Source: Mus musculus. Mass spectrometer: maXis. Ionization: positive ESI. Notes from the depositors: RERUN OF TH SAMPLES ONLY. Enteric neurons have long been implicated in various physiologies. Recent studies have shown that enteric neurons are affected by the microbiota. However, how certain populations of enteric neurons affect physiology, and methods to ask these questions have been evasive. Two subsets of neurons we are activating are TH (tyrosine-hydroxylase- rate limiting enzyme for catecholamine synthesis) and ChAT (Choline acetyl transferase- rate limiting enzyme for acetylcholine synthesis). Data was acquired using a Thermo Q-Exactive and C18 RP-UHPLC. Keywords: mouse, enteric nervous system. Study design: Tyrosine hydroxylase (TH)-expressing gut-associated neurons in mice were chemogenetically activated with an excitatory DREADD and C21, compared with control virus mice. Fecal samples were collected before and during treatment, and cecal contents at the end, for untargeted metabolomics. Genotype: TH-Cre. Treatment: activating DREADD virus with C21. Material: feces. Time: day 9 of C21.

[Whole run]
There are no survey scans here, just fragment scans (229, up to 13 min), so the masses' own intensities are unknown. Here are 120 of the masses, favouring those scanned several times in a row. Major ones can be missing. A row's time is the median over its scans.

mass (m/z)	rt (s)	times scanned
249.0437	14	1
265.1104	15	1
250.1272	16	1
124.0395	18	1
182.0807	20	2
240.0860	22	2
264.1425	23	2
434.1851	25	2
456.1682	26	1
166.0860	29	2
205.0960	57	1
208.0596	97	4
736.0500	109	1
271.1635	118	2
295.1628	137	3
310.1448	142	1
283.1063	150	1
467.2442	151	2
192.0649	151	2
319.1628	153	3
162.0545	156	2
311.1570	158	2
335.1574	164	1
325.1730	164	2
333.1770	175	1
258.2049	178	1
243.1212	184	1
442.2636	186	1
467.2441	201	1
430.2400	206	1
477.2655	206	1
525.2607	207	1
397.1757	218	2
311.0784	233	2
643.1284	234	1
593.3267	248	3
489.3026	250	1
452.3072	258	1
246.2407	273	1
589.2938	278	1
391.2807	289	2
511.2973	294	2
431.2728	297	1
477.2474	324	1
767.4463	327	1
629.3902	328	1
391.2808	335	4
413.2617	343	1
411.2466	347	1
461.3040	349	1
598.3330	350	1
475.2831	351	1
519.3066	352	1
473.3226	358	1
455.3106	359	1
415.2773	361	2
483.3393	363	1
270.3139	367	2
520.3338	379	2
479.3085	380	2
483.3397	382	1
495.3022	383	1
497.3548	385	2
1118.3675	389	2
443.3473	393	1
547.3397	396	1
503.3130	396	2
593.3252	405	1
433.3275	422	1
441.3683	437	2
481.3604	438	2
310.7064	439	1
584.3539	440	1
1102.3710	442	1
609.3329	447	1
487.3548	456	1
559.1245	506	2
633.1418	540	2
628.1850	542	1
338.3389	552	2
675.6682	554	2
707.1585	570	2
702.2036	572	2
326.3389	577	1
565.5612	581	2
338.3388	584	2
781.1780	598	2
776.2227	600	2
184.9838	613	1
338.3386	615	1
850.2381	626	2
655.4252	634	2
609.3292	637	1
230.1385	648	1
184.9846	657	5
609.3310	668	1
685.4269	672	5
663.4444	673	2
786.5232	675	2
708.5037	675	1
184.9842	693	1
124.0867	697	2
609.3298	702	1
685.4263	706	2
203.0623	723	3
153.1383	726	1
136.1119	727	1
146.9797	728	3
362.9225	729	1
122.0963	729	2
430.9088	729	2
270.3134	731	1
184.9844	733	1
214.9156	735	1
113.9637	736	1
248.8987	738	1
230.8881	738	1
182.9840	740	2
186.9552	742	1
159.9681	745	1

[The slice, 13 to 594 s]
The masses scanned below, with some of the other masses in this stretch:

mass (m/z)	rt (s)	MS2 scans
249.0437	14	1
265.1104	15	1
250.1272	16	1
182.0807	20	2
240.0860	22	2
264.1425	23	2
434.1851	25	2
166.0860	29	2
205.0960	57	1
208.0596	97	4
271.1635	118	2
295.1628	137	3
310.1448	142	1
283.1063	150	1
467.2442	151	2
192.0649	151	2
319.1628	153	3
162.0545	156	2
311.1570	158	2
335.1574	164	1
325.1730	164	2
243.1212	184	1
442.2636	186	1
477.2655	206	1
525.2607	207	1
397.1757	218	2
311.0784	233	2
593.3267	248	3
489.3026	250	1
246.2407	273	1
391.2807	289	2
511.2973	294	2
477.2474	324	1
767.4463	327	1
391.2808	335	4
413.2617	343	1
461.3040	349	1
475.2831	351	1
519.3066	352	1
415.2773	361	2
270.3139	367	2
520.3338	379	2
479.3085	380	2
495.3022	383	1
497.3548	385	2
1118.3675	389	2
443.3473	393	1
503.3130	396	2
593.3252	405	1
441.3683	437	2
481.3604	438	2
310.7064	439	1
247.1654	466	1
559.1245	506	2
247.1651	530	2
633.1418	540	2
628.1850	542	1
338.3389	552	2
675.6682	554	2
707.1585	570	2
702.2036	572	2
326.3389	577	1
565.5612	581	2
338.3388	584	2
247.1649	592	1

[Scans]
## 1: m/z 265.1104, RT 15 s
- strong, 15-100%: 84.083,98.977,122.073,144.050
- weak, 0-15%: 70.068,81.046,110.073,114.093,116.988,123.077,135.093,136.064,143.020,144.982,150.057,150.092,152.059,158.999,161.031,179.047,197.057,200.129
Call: Ion formula C12H17N4OS+; adduct and structure open. Likely class: Diazines.
Annotated peaks: 81.046 = C4H5N2+; 110.073 = C5H8N3+; 114.093 = C6H12NO+; 122.073 = C6H8N3+; 135.093 = C8H11N2+; 144.050 = C6H10NOS+; 150.092 = C9H12NO+

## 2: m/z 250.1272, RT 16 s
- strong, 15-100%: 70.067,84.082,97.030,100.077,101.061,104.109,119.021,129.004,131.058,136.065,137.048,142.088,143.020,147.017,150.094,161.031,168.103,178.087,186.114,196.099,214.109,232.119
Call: Likely formula C10H19NO6 ([M+H]+, ion C10H20NO6+).
Possible structures for C10H19NO6 [M+H]+ (probability): O=C(O)CCCCNCC(=O)C(O)C(O)CO (in silico) 0.06; O=C(O)CCCCNCC1(O)OCC(O)C1O 0.05; other 0.89
Annotated peaks: 84.082 = C5H10N+; 97.030 = C5H5O2+; 100.077 = C5H10NO+; 101.061 = C5H9O2+; 104.109 = C5H14NO+; 137.048 = C7H7NO2+•; 142.088 = C7H12NO2+; 168.103 = C9H14NO2+; 178.087 = C10H12NO2+; 186.114 = C9H16NO3+; 196.099 = C10H14NO3+; 214.109 = C10H16NO4+; 232.119 = C10H18NO5+

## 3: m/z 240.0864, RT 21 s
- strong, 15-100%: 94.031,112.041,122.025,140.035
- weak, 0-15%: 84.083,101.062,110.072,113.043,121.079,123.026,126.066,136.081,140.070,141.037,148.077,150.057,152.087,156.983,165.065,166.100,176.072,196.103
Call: Likely formula C11H13NO5 ([M+H]+, ion C11H14NO5+). Likely class: Pyridines and derivatives.
Annotated peaks: 94.031 = C5H4NO+; 101.062 = C5H9O2+; 112.041 = C5H6NO2+; 122.025 = C6H4NO2+; 140.035 = C6H6NO3+; 148.077 = C9H10NO+; 150.057 = C8H8NO2+; 176.072 = C10H10NO2+

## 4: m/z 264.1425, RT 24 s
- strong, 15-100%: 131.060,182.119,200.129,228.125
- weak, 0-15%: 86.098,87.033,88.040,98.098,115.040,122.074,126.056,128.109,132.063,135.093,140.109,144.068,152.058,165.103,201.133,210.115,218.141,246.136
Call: Likely formula C11H21NO6 ([M+H]+, ion C11H22NO6+). Likely class: Carboxylic acids and derivatives.
Possible structures for C11H21NO6 [M+H]+ (probability): CC(C)CC(NCC(=O)C(O)C(O)CO)C(=O)O 0.19; CC(C)CC(NCC1(O)OCC(O)C1O)C(=O)O (in silico) 0.16; other 0.65
Annotated peaks: 86.098 = C5H12N+; 88.040 = C3H6NO2+; 98.098 = C6H12N+; 115.040 = C5H7O3+; 128.109 = C7H14NO+; 140.109 = C8H14NO+; 182.119 = C10H16NO2+; 200.129 = C10H18NO3+; 218.141 = C10H20NO4+; 228.125 = C11H18NO4+; 246.136 = C11H20NO5+

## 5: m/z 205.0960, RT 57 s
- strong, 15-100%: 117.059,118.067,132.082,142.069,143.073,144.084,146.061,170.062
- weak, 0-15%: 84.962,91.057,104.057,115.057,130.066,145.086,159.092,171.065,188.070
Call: Tryptophan, C11H12N2O2, [M+H]+, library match (level 2). SMILES NC(Cc1c[nH]c2ccccc12)C(=O)O. Class: Organoheterocyclic compounds > Indoles and derivatives.
Annotated peaks: 117.059 = C8H7N+•; 118.067 = C8H8N+; 130.066 = C9H8N+ indolylmethyl (quinolinium); 132.082 = C9H10N+; 146.061 = C9H8NO+; 170.062 = C11H8NO+

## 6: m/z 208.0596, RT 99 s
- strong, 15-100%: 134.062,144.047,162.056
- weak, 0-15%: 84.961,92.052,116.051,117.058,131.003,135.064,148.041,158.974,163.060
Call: Likely formula C10H9NO4 ([M+H]+, ion C10H10NO4+). Likely class: Indoles and derivatives.
Possible structures for C10H9NO4 [M+H]+ (probability): 2-(7-hydroxy-2-oxo-1,3-dihydroindol-3-yl)acetic acid, O=C(O)CC1C(=O)Nc2c(O)cccc21 0.14; 2-(6-hydroxy-2-oxo-1,3-dihydroindol-3-yl)acetic acid, O=C(O)CC1C(=O)Nc2cc(O)ccc21 0.05; 2-(5-hydroxy-2-oxo-1,3-dihydroindol-3-yl)acetic acid, O=C(O)CC1C(=O)Nc2ccc(O)cc21 (in silico) 0.03; other 0.78
Annotated peaks: 116.051 = C8H6N+; 134.062 = C8H8NO+; 144.047 = C9H6NO+; 162.056 = C9H8NO2+

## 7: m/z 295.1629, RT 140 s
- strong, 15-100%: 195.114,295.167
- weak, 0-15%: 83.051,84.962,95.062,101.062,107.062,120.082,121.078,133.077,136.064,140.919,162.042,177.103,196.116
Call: Ion formula C15H23N2O4+; adduct and structure open.
Annotated peaks: 83.051 = C5H7O+; 95.062 = C5H7N2+; 101.062 = C5H9O2+; 133.077 = C8H9N2+; 177.103 = C10H13N2O+; 195.114 = C10H15N2O2+; 295.167 = C15H23N2O4+ (precursor)

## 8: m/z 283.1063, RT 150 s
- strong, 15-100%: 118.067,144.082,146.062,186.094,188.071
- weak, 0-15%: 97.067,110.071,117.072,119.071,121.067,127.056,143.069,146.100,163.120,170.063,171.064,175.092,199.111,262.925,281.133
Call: Ion formula C16H15N2O3+; adduct and structure open.
Possible structures for C16H15N2O3 [M]+ (probability): O=C(O)C(Cc1c[nH]c2ccccc12)[n+]1cccc(O)c1 (in silico) 0.23; other 0.77
Annotated peaks: 97.067 = C6H9O+; 118.067 = C8H8N+; 121.067 = C8H9O+; 127.056 = C10H7+; 144.082 = C10H10N+; 146.062 = C9H8NO+; 186.094 = C12H12NO+

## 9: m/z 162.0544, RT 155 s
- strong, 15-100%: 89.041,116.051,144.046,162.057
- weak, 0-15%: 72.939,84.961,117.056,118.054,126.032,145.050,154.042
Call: Likely formula C9H7NO2 ([M+H]+, ion C9H8NO2+). Likely class: Quinolines and derivatives.
Annotated peaks: 89.041 = C7H5+; 116.051 = C8H6N+; 144.046 = C9H6NO+; 162.057 = C9H8NO2+ (precursor)

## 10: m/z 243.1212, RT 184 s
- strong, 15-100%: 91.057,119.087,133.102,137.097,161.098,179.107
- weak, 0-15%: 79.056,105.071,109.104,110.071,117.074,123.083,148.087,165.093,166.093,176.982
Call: Likely formula C12H18O5 ([M+H]+, ion C12H19O5+).
Annotated peaks: 79.056 = C6H7+; 105.071 = C8H9+; 119.087 = C9H11+; 123.083 = C8H11O+; 133.102 = C10H13+; 137.097 = C9H13O+; 161.098 = C11H13O+; 165.093 = C10H13O2+; 179.107 = C11H15O2+

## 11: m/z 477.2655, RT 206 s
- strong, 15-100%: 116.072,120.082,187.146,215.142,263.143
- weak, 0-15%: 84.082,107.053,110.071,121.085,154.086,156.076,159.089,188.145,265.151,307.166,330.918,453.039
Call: Likely formula C24H36N4O6 ([M+H]+, ion C24H37N4O6+). Likely class: Polypeptides.
Possible structures for C24H36N4O6 [M+H]+ (probability): CCC(C)C(NC(=O)C(N)C(C)O)C(=O)NC(Cc1ccccc1)C(=O)N1CCCC1C(=O)O (in silico) 0.13; CC(C)CC(NC(=O)C(N)C(C)O)C(=O)NC(Cc1ccccc1)C(=O)N1CCCC1C(=O)O (in silico) 0.08; other 0.79
Annotated peaks: 84.082 = C5H10N+; 116.072 = C5H10NO2+; 120.082 = C8H10N+; 159.089 = C5H11N4O2+; 187.146 = C9H19N2O2+; 188.145 = C13H18N+; 215.142 = C10H19N2O3+; 263.143 = C14H19N2O3+; 307.166 = C11H23N4O6+

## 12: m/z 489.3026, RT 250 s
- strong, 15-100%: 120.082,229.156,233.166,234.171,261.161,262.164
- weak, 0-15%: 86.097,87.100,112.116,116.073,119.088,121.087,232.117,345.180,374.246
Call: Likely formula C26H40N4O5 ([M+H]+, ion C26H41N4O5+). Likely class: Polypeptides.
Annotated peaks: 86.097 = C5H12N+; 120.082 = C8H10N+; 229.156 = C11H21N2O3+; 233.166 = C14H21N2O+; 261.161 = C15H21N2O2+; 374.246 = C21H32N3O3+

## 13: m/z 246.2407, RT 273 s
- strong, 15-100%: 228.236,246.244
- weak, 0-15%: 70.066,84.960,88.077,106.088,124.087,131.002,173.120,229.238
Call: Ion formula C14H32NO2+; adduct and structure open. Likely class: Fatty Acyls.
Annotated peaks: 228.236 = C14H30NO+; 246.244 = C14H32NO2+ (precursor)

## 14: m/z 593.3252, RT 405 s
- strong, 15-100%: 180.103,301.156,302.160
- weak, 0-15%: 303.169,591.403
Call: Ion formula C33H45N4O6+; adduct and structure open. Likely class: Tetrapyrroles and derivatives.
Annotated peaks: 180.103 = C10H14NO2+; 301.156 = C17H21N2O3+; 303.169 = C12H23N4O5+

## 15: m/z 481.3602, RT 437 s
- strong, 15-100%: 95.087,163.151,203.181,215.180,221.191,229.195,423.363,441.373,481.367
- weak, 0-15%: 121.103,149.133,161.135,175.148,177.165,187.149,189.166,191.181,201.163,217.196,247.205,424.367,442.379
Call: Likely formula C30H50O3 ([M+Na]+, ion C30H50NaO3+).
Annotated peaks: 95.087 = C7H11+; 121.103 = C9H13+; 161.135 = C12H17+; 177.165 = C13H21+; 187.149 = C14H19+; 189.166 = C14H21+; 191.181 = C14H23+; 203.181 = C15H23+; 247.205 = C15H28NaO+; 481.367 = C30H50NaO3+ (precursor)

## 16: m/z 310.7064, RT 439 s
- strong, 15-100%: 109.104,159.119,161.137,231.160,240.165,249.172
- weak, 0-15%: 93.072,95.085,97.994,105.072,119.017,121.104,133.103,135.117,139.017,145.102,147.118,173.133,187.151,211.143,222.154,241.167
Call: Small ions: 93.072 C7H9+.

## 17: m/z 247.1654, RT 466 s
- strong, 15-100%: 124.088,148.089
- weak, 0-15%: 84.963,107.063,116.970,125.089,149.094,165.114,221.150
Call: Tentative composition C12H19N6+. This scan alone may not settle the call.
Annotated peaks: 124.088 = C6H10N3+; 148.089 = C8H10N3+

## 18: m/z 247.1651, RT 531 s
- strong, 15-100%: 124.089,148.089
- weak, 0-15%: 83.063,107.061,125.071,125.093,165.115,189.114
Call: Tentative composition C12H19N6+.
Annotated peaks: 107.061 = C6H7N2+; 124.089 = C6H10N3+; 148.089 = C8H10N3+; 165.115 = C8H13N4+

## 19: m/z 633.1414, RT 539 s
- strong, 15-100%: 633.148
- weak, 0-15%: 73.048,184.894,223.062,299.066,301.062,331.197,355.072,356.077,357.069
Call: Likely siloxane background ion.

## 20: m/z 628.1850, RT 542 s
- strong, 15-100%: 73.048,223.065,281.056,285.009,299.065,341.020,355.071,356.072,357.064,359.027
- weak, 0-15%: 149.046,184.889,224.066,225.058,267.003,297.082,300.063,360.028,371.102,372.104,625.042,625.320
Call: Likely siloxane background ion.

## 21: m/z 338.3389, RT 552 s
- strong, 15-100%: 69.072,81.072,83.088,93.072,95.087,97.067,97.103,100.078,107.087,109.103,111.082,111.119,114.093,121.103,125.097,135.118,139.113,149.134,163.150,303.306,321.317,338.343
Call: Ion formula C22H44NO+; adduct and structure open. Likely class: Fatty Acyls.
Annotated peaks: 95.087 = C7H11+; 97.067 = C6H9O+; 97.103 = C7H13+; 100.078 = C5H10NO+; 107.087 = C8H11+; 109.103 = C8H13+; 111.082 = C7H11O+; 111.119 = C8H15+; 114.093 = C6H12NO+; 121.103 = C9H13+; 125.097 = C8H13O+; 135.118 = C10H15+; 139.113 = C9H15O+; 149.134 = C11H17+; 163.150 = C12H19+; 303.306 = C22H39+; 321.317 = C22H41O+; 338.343 = C22H44NO+ (precursor)

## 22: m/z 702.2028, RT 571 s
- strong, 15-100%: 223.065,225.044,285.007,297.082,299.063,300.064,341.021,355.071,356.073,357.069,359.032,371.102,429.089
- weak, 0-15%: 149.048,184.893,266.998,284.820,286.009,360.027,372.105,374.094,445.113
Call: Likely siloxane background ion.

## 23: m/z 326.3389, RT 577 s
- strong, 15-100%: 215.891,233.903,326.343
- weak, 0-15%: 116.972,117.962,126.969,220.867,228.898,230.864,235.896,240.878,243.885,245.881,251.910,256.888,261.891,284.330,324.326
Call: Ion formula C21H44NO+; adduct and structure open. This scan alone may not settle the call.

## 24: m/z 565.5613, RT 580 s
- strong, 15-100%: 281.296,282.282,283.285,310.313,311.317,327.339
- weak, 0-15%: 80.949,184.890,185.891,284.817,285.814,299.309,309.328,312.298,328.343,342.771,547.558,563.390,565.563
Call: [M+H]+ of C36H72N2O2; probably N-[2-(hexadecanoylamino)ethyl]octadecanamide, CCCCCCCCCCCCCCCCCC(=O)NCCNC(=O)CCCCCCCCCCCCCCC or a near isomer.
Annotated peaks: 281.296 = C18H37N2+; 282.282 = C18H36NO+; 299.309 = C18H39N2O+; 309.328 = C20H41N2+; 310.313 = C20H40NO+; 327.339 = C20H43N2O+; 547.558 = C36H71N2O+

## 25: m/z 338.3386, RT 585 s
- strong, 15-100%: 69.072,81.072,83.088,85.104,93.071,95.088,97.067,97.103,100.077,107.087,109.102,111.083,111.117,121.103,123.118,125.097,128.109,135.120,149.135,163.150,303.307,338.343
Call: Likely formula C22H43NO ([M+H]+, ion C22H44NO+). Likely class: Fatty Acyls.
Annotated peaks: 93.071 = C7H9+; 97.067 = C6H9O+; 97.103 = C7H13+; 100.077 = C5H10NO+; 107.087 = C8H11+; 109.102 = C8H13+; 111.083 = C7H11O+; 111.117 = C8H15+; 121.103 = C9H13+; 123.118 = C9H15+; 125.097 = C8H13O+; 128.109 = C7H14NO+; 149.135 = C11H17+; 163.150 = C12H19+; 303.307 = C22H39+; 338.343 = C22H44NO+ (precursor)

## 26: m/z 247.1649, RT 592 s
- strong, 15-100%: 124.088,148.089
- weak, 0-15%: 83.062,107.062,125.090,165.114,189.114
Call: Tentative composition C12H19N6+.
Annotated peaks: 83.062 = C4H7N2+; 107.062 = C6H7N2+; 124.088 = C6H10N3+; 148.089 = C8H10N3+; 165.114 = C8H13N4+

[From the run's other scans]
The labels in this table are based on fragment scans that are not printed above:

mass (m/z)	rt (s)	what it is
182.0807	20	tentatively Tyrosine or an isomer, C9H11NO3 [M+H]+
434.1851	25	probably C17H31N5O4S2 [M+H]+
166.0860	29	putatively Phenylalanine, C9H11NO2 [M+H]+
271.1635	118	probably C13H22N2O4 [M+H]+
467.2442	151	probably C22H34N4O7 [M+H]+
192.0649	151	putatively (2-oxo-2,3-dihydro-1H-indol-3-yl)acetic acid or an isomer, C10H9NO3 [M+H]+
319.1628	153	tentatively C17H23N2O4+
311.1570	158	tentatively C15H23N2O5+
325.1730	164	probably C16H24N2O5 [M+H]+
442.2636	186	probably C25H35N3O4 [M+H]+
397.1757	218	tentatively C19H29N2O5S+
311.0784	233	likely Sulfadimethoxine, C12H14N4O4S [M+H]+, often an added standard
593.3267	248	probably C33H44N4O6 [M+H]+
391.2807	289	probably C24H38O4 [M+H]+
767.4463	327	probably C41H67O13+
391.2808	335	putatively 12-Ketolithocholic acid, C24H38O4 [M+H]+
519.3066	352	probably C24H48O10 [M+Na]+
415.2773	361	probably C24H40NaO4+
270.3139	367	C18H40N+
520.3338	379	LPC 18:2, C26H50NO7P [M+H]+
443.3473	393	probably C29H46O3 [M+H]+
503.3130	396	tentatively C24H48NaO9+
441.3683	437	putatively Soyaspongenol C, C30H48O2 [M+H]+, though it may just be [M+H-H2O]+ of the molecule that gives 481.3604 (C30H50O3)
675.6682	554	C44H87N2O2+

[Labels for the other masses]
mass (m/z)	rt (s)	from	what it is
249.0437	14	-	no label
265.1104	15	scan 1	C12H17N4OS+
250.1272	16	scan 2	probably C10H19NO6 [M+H]+
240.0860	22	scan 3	probably C11H13NO5 [M+H]+
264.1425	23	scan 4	probably C11H21NO6 [M+H]+
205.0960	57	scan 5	putatively Tryptophan, C11H12N2O2 [M+H]+
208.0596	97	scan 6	probably C10H9NO4 [M+H]+
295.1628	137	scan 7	C15H23N2O4+
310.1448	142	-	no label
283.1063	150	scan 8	C16H15N2O3+
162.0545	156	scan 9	probably C9H7NO2 [M+H]+
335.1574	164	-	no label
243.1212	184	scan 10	probably C12H18O5 [M+H]+
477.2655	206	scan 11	probably C24H36N4O6 [M+H]+
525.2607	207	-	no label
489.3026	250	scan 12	probably C26H40N4O5 [M+H]+
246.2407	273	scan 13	C14H32NO2+
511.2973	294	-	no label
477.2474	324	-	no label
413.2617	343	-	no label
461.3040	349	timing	probably [M+H-2H2O]+ of the molecule that gives 519.3066 (C24H48O10)
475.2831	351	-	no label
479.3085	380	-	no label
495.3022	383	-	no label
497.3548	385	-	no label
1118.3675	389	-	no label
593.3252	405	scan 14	C33H45N4O6+
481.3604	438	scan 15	probably C30H50O3 [M+Na]+
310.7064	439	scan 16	no label
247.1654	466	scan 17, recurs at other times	tentatively C12H19N6+ (perhaps background, or a peak's tail)
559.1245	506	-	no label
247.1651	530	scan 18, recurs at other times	tentatively C12H19N6+ (perhaps background, or a peak's tail)
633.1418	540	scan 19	probably a siloxane background ion
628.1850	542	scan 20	probably a siloxane background ion
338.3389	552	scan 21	C22H44NO+
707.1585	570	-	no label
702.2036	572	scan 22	probably a siloxane background ion
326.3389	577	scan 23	probably C21H44NO+
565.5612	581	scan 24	likely N-[2-(hexadecanoylamino)ethyl]octadecanamide or an isomer, C36H72N2O2 [M+H]+, usually a lab contaminant
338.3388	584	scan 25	probably C22H43NO [M+H]+
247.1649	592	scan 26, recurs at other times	tentatively C12H19N6+ (perhaps background, or a peak's tail)

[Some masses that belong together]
- At 352 s, 2 masses probably come from one molecule, C24H48O10: 519.3066 [M+Na]+ and 461.3040 [M+H-2H2O]+.